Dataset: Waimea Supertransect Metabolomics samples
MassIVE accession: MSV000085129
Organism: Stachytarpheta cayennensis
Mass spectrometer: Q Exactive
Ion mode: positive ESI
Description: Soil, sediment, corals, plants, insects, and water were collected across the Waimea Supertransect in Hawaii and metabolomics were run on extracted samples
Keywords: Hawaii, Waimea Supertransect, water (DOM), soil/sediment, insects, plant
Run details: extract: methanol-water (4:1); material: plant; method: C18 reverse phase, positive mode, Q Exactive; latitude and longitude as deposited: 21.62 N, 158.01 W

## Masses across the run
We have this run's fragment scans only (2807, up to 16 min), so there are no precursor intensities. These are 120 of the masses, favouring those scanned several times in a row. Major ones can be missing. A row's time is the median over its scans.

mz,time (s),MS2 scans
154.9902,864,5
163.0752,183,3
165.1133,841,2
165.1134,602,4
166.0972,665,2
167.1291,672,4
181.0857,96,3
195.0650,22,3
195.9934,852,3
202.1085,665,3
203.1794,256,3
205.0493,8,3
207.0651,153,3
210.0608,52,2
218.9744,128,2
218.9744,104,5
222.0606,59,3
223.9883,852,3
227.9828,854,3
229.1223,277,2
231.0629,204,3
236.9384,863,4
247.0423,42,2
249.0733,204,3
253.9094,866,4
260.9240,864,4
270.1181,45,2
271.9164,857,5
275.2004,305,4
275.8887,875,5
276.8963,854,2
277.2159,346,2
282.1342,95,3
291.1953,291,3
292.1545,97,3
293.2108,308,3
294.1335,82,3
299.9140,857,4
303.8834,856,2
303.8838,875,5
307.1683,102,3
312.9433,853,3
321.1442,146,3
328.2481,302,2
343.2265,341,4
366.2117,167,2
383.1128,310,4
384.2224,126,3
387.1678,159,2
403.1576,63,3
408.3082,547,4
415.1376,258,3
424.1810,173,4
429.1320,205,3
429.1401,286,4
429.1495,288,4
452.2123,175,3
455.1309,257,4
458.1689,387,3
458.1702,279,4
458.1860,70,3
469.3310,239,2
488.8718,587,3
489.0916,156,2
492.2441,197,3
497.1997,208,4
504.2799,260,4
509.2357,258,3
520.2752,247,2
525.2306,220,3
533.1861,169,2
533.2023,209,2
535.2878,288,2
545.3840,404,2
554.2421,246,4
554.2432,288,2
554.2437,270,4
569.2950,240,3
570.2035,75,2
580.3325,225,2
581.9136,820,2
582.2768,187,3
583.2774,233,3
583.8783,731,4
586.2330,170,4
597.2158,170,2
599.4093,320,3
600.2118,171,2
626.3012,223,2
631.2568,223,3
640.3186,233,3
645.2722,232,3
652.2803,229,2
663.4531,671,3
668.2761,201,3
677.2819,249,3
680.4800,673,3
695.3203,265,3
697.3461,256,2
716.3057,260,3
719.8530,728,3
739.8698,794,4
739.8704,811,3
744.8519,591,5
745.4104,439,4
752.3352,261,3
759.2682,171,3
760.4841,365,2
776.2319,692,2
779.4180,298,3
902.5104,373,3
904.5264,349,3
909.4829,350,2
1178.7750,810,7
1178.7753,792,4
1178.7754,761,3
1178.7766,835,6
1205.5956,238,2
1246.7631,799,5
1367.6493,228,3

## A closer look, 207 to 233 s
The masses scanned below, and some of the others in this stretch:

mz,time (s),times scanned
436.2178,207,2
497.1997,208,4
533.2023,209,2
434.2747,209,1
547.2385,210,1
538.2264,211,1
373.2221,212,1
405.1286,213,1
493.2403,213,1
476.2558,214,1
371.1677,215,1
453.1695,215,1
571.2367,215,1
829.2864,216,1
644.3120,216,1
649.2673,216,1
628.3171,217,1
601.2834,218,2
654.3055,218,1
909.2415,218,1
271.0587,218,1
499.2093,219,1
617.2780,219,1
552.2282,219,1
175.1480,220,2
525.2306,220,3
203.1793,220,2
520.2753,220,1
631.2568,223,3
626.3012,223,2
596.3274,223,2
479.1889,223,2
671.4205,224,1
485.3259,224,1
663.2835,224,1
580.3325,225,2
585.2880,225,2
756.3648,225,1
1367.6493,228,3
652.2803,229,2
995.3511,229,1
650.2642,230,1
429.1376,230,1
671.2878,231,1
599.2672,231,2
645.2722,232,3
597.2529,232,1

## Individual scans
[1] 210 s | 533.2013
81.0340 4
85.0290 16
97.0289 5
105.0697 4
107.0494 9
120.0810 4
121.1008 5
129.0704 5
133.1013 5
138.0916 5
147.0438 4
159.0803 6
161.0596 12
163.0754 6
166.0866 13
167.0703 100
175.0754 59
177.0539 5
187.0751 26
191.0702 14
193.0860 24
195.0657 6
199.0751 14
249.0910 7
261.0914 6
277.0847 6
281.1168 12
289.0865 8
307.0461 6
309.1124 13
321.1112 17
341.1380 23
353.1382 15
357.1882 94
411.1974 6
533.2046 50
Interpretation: Tentatively COc1cc(C2Oc3c(OC)cc(C=CCO)cc3C2COC2OC(CO)C(O)C(O)C2O)cc(OC)c1O or a related isomer (C27H34O12, [M+H-H2O]+). Likely class: 2-arylbenzofuran flavonoids.
Peak formulas, by exact mass:
- m/z 81.0340 C5H5O+
- m/z 85.0290 C4H5O2+
- m/z 97.0289 C5H5O2+
- m/z 105.0697 C8H9+
- m/z 107.0494 C7H7O+
- m/z 121.1008 C9H13+
- m/z 129.0704 C10H9+
- m/z 133.1013 C10H13+
- m/z 147.0438 C9H7O2+
- m/z 159.0803 C11H11O+
- m/z 161.0596 C10H9O2+
- m/z 163.0754 C10H11O2+
- m/z 167.0703 C9H11O3+
- m/z 175.0754 C11H11O2+
- m/z 177.0539 C10H9O3+
- m/z 187.0751 C12H11O2+
- m/z 191.0702 C11H11O3+
- m/z 193.0860 C11H13O3+
- m/z 195.0657 C10H11O4+
- m/z 199.0751 C13H11O2+
- m/z 249.0910 C17H13O2+
- m/z 261.0914 C18H13O2+
- m/z 281.1168 C18H17O3+
- m/z 289.0865 C19H13O3+
- m/z 307.0461 C14H11O8+
- m/z 309.1124 C19H17O4+
- m/z 341.1380 C20H21O5+
- m/z 353.1382 C21H21O5+
- m/z 533.2046 C27H33O11+ precursor

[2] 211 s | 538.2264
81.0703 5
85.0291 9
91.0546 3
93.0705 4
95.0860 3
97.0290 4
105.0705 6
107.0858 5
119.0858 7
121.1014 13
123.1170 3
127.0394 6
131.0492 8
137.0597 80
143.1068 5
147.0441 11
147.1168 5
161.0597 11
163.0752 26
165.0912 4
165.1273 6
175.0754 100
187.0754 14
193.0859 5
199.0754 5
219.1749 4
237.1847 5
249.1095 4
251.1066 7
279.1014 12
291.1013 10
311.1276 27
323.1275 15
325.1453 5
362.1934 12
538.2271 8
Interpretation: Tentatively COc1cc(C2Oc3c(OC)cc(C=CCO)cc3C2COC2OC(CO)C(O)C(O)C2O)ccc1O or a related isomer (C26H32O11, [M+NH4]+). Likely class: 2-arylbenzofuran flavonoids.
Peak formulas, by exact mass:
- m/z 81.0703 C6H9+
- m/z 85.0291 C4H5O2+
- m/z 93.0705 C7H9+
- m/z 105.0705 C8H9+
- m/z 107.0858 C8H11+
- m/z 119.0858 C9H11+
- m/z 121.1014 C9H13+
- m/z 127.0394 C6H7O3+
- m/z 131.0492 C9H7O+
- m/z 137.0597 C8H9O2+
- m/z 143.1068 C8H15O2+
- m/z 147.0441 C9H7O2+
- m/z 147.1168 C11H15+
- m/z 161.0597 C10H9O2+
- m/z 163.0752 C10H11O2+
- m/z 165.1273 C11H17O+
- m/z 175.0754 C11H11O2+
- m/z 187.0754 C12H11O2+
- m/z 193.0859 C11H13O3+
- m/z 199.0754 C13H11O2+
- m/z 219.1749 C15H23O+
- m/z 237.1847 C15H25O2+
- m/z 251.1066 C17H15O2+
- m/z 279.1014 C18H15O3+
- m/z 291.1013 C19H15O3+
- m/z 311.1276 C19H19O4+
- m/z 538.2271 C26H36NO11+ precursor

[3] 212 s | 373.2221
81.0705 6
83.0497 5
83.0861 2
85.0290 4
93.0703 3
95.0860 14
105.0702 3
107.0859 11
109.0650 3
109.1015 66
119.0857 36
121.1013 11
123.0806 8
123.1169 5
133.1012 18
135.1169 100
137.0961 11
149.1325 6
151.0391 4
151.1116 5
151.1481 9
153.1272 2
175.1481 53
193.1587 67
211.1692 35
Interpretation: Ion C19H33O7+, likely [M+H]+ of C19H32O7; structure open.
Peak formulas, by exact mass:
- m/z 81.0705 C6H9+
- m/z 83.0497 C5H7O+
- m/z 85.0290 C4H5O2+
- m/z 95.0860 C7H11+
- m/z 107.0859 C8H11+
- m/z 109.1015 C8H13+
- m/z 119.0857 C9H11+
- m/z 121.1013 C9H13+
- m/z 123.0806 C8H11O+
- m/z 123.1169 C9H15+
- m/z 133.1012 C10H13+
- m/z 135.1169 C10H15+
- m/z 137.0961 C9H13O+
- m/z 149.1325 C11H17+
- m/z 151.1116 C10H15O+
- m/z 151.1481 C11H19+
- m/z 175.1481 C13H19+
- m/z 193.1587 C13H21O+
- m/z 211.1692 C13H23O2+
Ranked candidates for C19H32O7 [M+H]+:
- CC1=CC(=O)CC(C)(C)C1CCC(C)OC1OC(CO)C(O)C(O)C1O: 0.12
- none of these: 0.88

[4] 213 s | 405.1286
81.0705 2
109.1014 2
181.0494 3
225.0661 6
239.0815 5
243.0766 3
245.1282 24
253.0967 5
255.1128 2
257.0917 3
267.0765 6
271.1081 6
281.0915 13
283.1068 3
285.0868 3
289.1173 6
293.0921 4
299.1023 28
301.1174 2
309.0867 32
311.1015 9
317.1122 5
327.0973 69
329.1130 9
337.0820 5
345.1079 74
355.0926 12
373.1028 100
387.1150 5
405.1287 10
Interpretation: Ion C19H21N2O8+, likely [M+H]+ of C19H20N2O8; structure open.
Peak formulas, by exact mass:
- m/z 225.0661 C13H9N2O2+
- m/z 239.0815 C14H11N2O2+
- m/z 245.1282 C14H17N2O2+
- m/z 253.0967 C15H13N2O2+
- m/z 267.0765 C15H11N2O3+
- m/z 271.1081 C15H15N2O3+
- m/z 281.0915 C16H13N2O3+
- m/z 293.0921 C17H13N2O3+
- m/z 299.1023 C16H15N2O4+
- m/z 309.0867 C17H13N2O4+
- m/z 327.0973 C17H15N2O5+ (loss of C2H6O3)
- m/z 329.1130 C17H17N2O5+ (loss of C2H4O3)
- m/z 337.0820 C18H13N2O5+
- m/z 345.1079 C17H17N2O6+ (loss of C2H4O2)
- m/z 355.0926 C18H15N2O6+
- m/z 373.1028 C18H17N2O7+ (loss of CH4O)
- m/z 405.1287 C19H21N2O8+ precursor

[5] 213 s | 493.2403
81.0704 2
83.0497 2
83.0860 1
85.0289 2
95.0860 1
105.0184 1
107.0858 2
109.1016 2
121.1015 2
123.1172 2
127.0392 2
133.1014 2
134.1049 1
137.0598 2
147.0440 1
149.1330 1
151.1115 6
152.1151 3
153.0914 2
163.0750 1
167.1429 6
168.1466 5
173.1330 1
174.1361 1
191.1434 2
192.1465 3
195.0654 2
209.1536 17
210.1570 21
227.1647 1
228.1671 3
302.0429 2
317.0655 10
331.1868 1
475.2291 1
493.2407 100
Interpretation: Small ions: 173.1330 C13H17+, 167.1429 C11H19O+, 153.0914 C9H13O2+, 151.1115 C10H15O+, 149.1330 C11H17+, 133.1014 C10H13+, 127.0392 C6H7O3+, 123.1172 C9H15+, 121.1015 C9H13+, 109.1016 C8H13+, 107.0858 C8H11+, 105.0184 C3H5O4+, 95.0860 C7H11+, 85.0289 C4H5O2+, 83.0860 C6H11+, 83.0497 C5H7O+, 81.0704 C6H9+.

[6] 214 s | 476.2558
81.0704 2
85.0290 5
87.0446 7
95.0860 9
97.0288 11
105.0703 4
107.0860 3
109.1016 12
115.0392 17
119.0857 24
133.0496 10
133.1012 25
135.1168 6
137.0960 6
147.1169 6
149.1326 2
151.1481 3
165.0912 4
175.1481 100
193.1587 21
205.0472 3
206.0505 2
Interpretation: Tentative formulas, best first: C26H39NO5P+, score 0.32. Small ions: 147.1169 C11H15+, 137.0960 C9H13O+, 135.1168 C10H15+, 133.1012 C10H13+, 133.0496 C5H9O4+, 119.0857 C9H11+, 115.0392 C5H7O3+, 109.1016 C8H13+, 97.0288 C5H5O2+, 95.0860 C7H11+, 87.0446 C4H7O2+.

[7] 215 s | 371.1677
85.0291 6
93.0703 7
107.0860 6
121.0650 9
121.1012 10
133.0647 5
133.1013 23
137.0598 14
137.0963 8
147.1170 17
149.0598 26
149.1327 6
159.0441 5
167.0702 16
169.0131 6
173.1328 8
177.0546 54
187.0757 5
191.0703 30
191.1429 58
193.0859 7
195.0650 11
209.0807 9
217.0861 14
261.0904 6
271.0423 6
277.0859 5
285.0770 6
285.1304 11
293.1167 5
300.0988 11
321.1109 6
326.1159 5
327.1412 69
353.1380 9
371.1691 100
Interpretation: Tentative formulas, best first: C22H27O3S+, score 0.18; C16H28NaO8+, score 0.10. Small ions: 173.1328 C13H17+, 149.1327 C11H17+, 147.1170 C11H15+, 137.0963 C9H13O+, 133.1013 C10H13+, 121.1012 C9H13+, 121.0650 C8H9O+, 107.0860 C8H11+, 93.0703 C7H9+.

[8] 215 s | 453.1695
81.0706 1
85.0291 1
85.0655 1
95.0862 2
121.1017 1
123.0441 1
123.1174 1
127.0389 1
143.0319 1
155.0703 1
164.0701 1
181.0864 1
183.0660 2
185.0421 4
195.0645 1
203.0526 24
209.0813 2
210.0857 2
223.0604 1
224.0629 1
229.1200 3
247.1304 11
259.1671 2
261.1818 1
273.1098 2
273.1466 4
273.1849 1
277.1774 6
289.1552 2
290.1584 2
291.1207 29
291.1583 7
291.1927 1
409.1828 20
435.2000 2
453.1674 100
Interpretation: Small ions: 155.0703 C8H11O3+, 95.0862 C7H11+.

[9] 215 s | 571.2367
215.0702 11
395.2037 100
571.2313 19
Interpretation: Ion C25H40NaO13+, likely [M+Na]+ of C25H40O13; structure open. Likely class: Fatty Acyls. This ion alone may not settle the call.
Peak formulas, by exact mass:
- m/z 215.0702 C13H11O3+
- m/z 395.2037 C19H32NaO7+
- m/z 571.2313 C25H40NaO13+ precursor

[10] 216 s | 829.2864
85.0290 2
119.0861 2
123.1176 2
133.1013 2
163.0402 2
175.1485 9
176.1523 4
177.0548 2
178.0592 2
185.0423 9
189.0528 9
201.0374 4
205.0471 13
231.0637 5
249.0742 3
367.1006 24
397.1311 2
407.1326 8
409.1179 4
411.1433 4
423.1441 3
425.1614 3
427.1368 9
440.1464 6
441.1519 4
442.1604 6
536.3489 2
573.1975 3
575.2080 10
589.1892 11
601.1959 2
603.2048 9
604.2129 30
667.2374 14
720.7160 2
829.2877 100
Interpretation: Small ions: 133.1013 C10H13+, 119.0861 C9H11+, 85.0290 C4H5O2+.

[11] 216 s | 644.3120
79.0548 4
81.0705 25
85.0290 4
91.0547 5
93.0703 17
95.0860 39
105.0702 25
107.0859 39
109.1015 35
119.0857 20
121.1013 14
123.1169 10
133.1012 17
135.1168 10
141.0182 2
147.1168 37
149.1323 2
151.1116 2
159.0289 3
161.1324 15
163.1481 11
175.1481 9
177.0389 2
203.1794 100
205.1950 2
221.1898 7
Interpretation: Tentative composition C27H50NO16+. This ion alone may not settle the call.
Peak formulas, by exact mass:
- m/z 79.0548 C6H7+
- m/z 81.0705 C6H9+
- m/z 91.0547 C7H7+
- m/z 93.0703 C7H9+
- m/z 95.0860 C7H11+
- m/z 105.0702 C8H9+
- m/z 107.0859 C8H11+
- m/z 109.1015 C8H13+
- m/z 119.0857 C9H11+
- m/z 121.1013 C9H13+
- m/z 123.1169 C9H15+
- m/z 133.1012 C10H13+
- m/z 135.1168 C10H15+
- m/z 147.1168 C11H15+
- m/z 161.1324 C12H17+
- m/z 163.1481 C12H19+
- m/z 175.1481 C13H19+
- m/z 203.1794 C15H23+
- m/z 221.1898 C15H25O+

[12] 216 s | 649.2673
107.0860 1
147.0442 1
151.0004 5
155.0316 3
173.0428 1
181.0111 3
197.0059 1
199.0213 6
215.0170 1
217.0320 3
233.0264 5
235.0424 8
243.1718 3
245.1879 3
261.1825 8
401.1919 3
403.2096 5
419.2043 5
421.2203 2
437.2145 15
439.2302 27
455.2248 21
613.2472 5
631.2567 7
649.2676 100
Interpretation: Ion C27H46NaO16+, likely [M+Na]+ of C27H46O16; structure open.
Peak formulas, by exact mass:
- m/z 151.0004 C5H4NaO4+
- m/z 155.0316 C5H8NaO4+
- m/z 181.0111 C6H6NaO5+
- m/z 199.0213 C6H8NaO6+
- m/z 217.0320 C6H10NaO7+
- m/z 233.0264 C6H10NaO8+
- m/z 235.0424 C6H12NaO8+
- m/z 243.1718 C15H24NaO+
- m/z 245.1879 C15H26NaO+
- m/z 261.1825 C15H26NaO2+
- m/z 403.2096 C21H32NaO6+
- m/z 419.2043 C21H32NaO7+
- m/z 421.2203 C21H34NaO7+
- m/z 437.2145 C21H34NaO8+
- m/z 439.2302 C21H36NaO8+
- m/z 455.2248 C21H36NaO9+
- m/z 631.2567 C27H44NaO15+ (loss of H2O)
- m/z 649.2676 C27H46NaO16+ precursor

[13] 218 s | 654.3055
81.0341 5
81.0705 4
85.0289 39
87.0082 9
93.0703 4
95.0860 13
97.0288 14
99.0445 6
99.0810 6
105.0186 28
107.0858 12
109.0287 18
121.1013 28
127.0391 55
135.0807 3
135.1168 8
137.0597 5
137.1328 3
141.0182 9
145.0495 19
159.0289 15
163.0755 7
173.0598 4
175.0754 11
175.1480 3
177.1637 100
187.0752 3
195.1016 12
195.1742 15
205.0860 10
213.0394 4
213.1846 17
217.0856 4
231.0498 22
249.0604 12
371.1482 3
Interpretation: Tentative formulas, best first: C39H44NO8+, score 0.53. Top candidate: [M+H]+ of C39H43NO8. Assuming C39H44NO8+: assigned ions: 249.0604 C9H13O8+, 231.0498 C9H11O7+, 217.0856 C13H13O3+, 213.1846 C13H25O2+, 213.0394 C9H9O6+, 205.0860 C12H13O3+, 195.1742 C13H23O+, 195.1016 C11H15O3+, 177.1637 C13H21+, 175.0754 C11H11O2+, 173.0598 C11H9O2+, 163.0755 C10H11O2+, 159.0289 C6H7O5+, 145.0495 C6H9O4+, 141.0182 C6H5O4+, 137.0597 C8H9O2+, 135.1168 C10H15+, 127.0391 C6H7O3+, 121.1013 C9H13+, 109.0287 C6H5O2+, 107.0858 C8H11+, 105.0186 C3H5O4+, 99.0810 C6H11O+, 99.0445 C5H7O2+, 97.0288 C5H5O2+, 95.0860 C7H11+, 87.0082 C3H3O3+, 85.0289 C4H5O2+, 81.0705 C6H9+, 81.0341 C5H5O+.

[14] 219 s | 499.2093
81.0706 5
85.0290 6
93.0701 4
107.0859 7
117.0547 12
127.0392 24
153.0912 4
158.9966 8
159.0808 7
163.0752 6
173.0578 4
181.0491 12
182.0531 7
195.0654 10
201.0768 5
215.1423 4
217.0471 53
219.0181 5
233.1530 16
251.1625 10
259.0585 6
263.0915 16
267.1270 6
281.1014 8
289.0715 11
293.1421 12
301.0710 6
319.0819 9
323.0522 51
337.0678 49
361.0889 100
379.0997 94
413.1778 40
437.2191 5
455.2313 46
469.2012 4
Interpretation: Small ions: 127.0392 C6H7O3+, 117.0547 C5H9O3+, 107.0859 C8H11+, 85.0290 C4H5O2+.

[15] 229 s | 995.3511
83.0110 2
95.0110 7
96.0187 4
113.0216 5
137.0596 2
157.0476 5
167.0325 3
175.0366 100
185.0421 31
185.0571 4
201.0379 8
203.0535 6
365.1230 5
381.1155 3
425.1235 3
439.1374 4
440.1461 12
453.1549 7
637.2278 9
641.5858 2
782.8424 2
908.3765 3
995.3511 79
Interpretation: Ion C48H60NaO21+, likely [M+Na]+ of C48H60O21; structure open. Likely class: Lignan glycosides.
Peak formulas, by exact mass:
- m/z 95.0110 C3H4NaO2+
- m/z 113.0216 C3H6NaO3+
- m/z 157.0476 C5H10NaO4+
- m/z 175.0366 C8H8NaO3+
- m/z 185.0421 C6H10NaO5+
- m/z 185.0571 C10H10NaO2+
- m/z 201.0379 C6H10NaO6+
- m/z 203.0535 C6H12NaO6+
- m/z 365.1230 C18H21O8+
- m/z 439.1374 C22H24NaO8+
- m/z 453.1549 C25H25O8+
- m/z 995.3511 C48H60NaO21+ precursor
Ranked candidates for C48H60O21 [M+Na]+:
- COc1cc(C(O)C(CO)Oc2c(OC)cc(C3OCC4C(c5cc(OC)c(OC(COC6OC(CO)C(O)C(O)C6O)C(O)c6ccc(O)c(OC)c6)c(OC)c5)OCC34)cc2OC)ccc1O (in silico): 0.09
- COc1cc(C(O)C(CO)Oc2c(OC)cc(C3OCC4C(c5cc(OC)c(OC(CO)C(OC6OC(CO)C(O)C(O)C6O)c6ccc(O)c(OC)c6)c(OC)c5)OCC34)cc2OC)ccc1O (in silico): 0.03
- none of these: 0.88

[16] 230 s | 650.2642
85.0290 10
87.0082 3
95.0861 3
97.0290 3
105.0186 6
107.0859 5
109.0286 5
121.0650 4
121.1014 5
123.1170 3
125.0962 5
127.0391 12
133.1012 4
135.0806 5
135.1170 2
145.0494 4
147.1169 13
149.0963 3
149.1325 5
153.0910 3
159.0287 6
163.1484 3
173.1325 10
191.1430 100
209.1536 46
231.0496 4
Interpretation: Ion C28H44NO16+, likely [M+NH4]+ of C28H40O16; structure open.
Peak formulas, by exact mass:
- m/z 85.0290 C4H5O2+
- m/z 105.0186 C3H5O4+
- m/z 107.0859 C8H11+
- m/z 109.0286 C6H5O2+
- m/z 121.1014 C9H13+
- m/z 125.0962 C8H13O+
- m/z 127.0391 C6H7O3+
- m/z 133.1012 C10H13+
- m/z 135.0806 C9H11O+
- m/z 147.1169 C11H15+
- m/z 149.1325 C11H17+
- m/z 159.0287 C6H7O5+
- m/z 173.1325 C13H17+
- m/z 191.1430 C13H19O+
- m/z 209.1536 C13H21O2+

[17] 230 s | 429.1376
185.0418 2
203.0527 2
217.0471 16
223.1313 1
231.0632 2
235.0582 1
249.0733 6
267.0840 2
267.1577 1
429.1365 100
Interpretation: Ion C17H26NaO11+, likely [M+Na]+ of C17H26O11; structure open. Likely class: Prenol lipids.
Peak formulas, by exact mass:
- m/z 185.0418 C6H10NaO5+
- m/z 203.0527 C6H12NaO6+
- m/z 217.0471 C10H10NaO4+
- m/z 223.1313 C11H20NaO3+
- m/z 231.0632 C11H12NaO4+
- m/z 235.0582 C10H12NaO5+
- m/z 249.0733 C11H14NaO5+
- m/z 267.0840 C11H16NaO6+
- m/z 267.1577 C13H24NaO4+
- m/z 429.1365 C17H26NaO11+ precursor
Ranked candidates for C17H26O11 [M+Na]+:
- Ipolamiide, COC(=O)C1=COC(OC2OC(CO)C(O)C(O)C2O)C2C(C)(O)CCC12O: 0.10
- Shanzhiside methyl ester, COC(=O)C1=COC(OC2OC(CO)C(O)C(O)C2O)C2C1C(O)CC2(C)O: 0.04
- none of these: 0.86

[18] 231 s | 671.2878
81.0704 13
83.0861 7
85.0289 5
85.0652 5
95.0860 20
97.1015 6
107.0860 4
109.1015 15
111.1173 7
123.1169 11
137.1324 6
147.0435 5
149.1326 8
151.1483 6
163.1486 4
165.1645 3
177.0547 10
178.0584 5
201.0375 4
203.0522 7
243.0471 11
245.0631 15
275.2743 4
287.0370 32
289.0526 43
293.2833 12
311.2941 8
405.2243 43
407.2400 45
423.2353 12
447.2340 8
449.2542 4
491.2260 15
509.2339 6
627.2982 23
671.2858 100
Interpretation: Ion C30H48NaO15+, likely [M+Na]+ of C30H48O15; structure open.
Peak formulas, by exact mass:
- m/z 81.0704 C6H9+
- m/z 83.0861 C6H11+
- m/z 85.0289 C4H5O2+
- m/z 85.0652 C5H9O+
- m/z 95.0860 C7H11+
- m/z 97.1015 C7H13+
- m/z 107.0860 C8H11+
- m/z 109.1015 C8H13+
- m/z 111.1173 C8H15+
- m/z 123.1169 C9H15+
- m/z 137.1324 C10H17+
- m/z 147.0435 C9H7O2+
- m/z 149.1326 C11H17+
- m/z 151.1483 C11H19+
- m/z 163.1486 C12H19+
- m/z 165.1645 C12H21+
- m/z 177.0547 C10H9O3+
- m/z 201.0375 C6H10NaO6+
- m/z 203.0522 C6H12NaO6+
- m/z 243.0471 C8H12NaO7+
- m/z 245.0631 C8H14NaO7+
- m/z 275.2743 C20H35+
- m/z 287.0370 C9H12NaO9+
- m/z 289.0526 C9H14NaO9+
- m/z 311.2941 C20H39O2+
- m/z 405.2243 C21H34NaO6+
- m/z 407.2400 C21H36NaO6+
- m/z 423.2353 C21H36NaO7+
- m/z 449.2542 C25H37O7+
- m/z 491.2260 C24H36NaO9+
- m/z 627.2982 C29H48NaO13+ (loss of CO2)
- m/z 671.2858 C30H48NaO15+ precursor

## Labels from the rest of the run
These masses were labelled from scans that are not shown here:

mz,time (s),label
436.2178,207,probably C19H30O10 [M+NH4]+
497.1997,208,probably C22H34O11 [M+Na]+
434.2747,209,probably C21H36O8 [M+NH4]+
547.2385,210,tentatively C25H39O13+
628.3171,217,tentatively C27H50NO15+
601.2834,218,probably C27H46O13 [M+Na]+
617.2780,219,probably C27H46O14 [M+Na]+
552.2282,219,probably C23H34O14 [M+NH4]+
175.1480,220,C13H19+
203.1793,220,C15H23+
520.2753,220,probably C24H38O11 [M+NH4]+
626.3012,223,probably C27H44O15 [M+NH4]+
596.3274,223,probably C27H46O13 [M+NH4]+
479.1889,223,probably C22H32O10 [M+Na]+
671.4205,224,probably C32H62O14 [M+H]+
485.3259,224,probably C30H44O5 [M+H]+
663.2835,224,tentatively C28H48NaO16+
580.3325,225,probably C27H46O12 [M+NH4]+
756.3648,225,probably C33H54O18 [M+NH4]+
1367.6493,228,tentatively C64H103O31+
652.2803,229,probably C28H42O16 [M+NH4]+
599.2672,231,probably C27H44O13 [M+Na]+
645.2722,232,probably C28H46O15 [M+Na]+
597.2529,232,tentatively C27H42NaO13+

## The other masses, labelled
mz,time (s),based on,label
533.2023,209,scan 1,"tentatively COc1cc(C2Oc3c(OC)cc(C=CCO)cc3C2COC2OC(CO)C(O)C(O)C2O)cc(OC)c1O or an isomer, C27H34O12 [M+H-H2O]+"
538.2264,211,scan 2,"tentatively COc1cc(C2Oc3c(OC)cc(C=CCO)cc3C2COC2OC(CO)C(O)C(O)C2O)ccc1O or an isomer, C26H32O11 [M+NH4]+"
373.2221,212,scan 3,probably C19H32O7 [M+H]+
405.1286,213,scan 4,probably C19H20N2O8 [M+H]+
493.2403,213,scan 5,unknown
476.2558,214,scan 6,unknown
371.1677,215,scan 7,unknown
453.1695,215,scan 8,unknown
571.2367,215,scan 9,probably C25H40O13 [M+Na]+
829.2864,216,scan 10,unknown
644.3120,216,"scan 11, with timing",probably [M+NH4]+ of the molecule that gives 649.2673 (C27H46O16)
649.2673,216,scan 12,probably C27H46O16 [M+Na]+
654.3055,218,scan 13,unknown
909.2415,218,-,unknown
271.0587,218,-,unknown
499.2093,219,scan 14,unknown
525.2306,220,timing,probably [M+Na]+ of the molecule that gives 520.2753 (C24H38O11)
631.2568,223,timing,probably [M+Na]+ of the molecule that gives 626.3012 (C27H44O15)
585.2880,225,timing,probably [M+Na]+ of the molecule that gives 580.3325 (C27H46O12)
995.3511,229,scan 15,probably C48H60O21 [M+Na]+
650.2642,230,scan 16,probably C28H40O16 [M+NH4]+
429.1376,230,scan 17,probably C17H26O11 [M+Na]+
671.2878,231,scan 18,probably C30H48O15 [M+Na]+

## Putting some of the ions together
- At 216 s, 2 masses probably come from one molecule, C27H46O16: 649.2673 [M+Na]+ and 644.3120 [M+NH4]+.
- At 220 s, 2 masses probably come from one molecule, C24H38O11: 520.2753 [M+NH4]+ and 525.2306 [M+Na]+.
- At 223 s, 2 masses probably come from one molecule, C27H44O15: 626.3012 [M+NH4]+ and 631.2568 [M+Na]+.
- At 225 s, 2 masses probably come from one molecule, C27H46O12: 580.3325 [M+NH4]+ and 585.2880 [M+Na]+.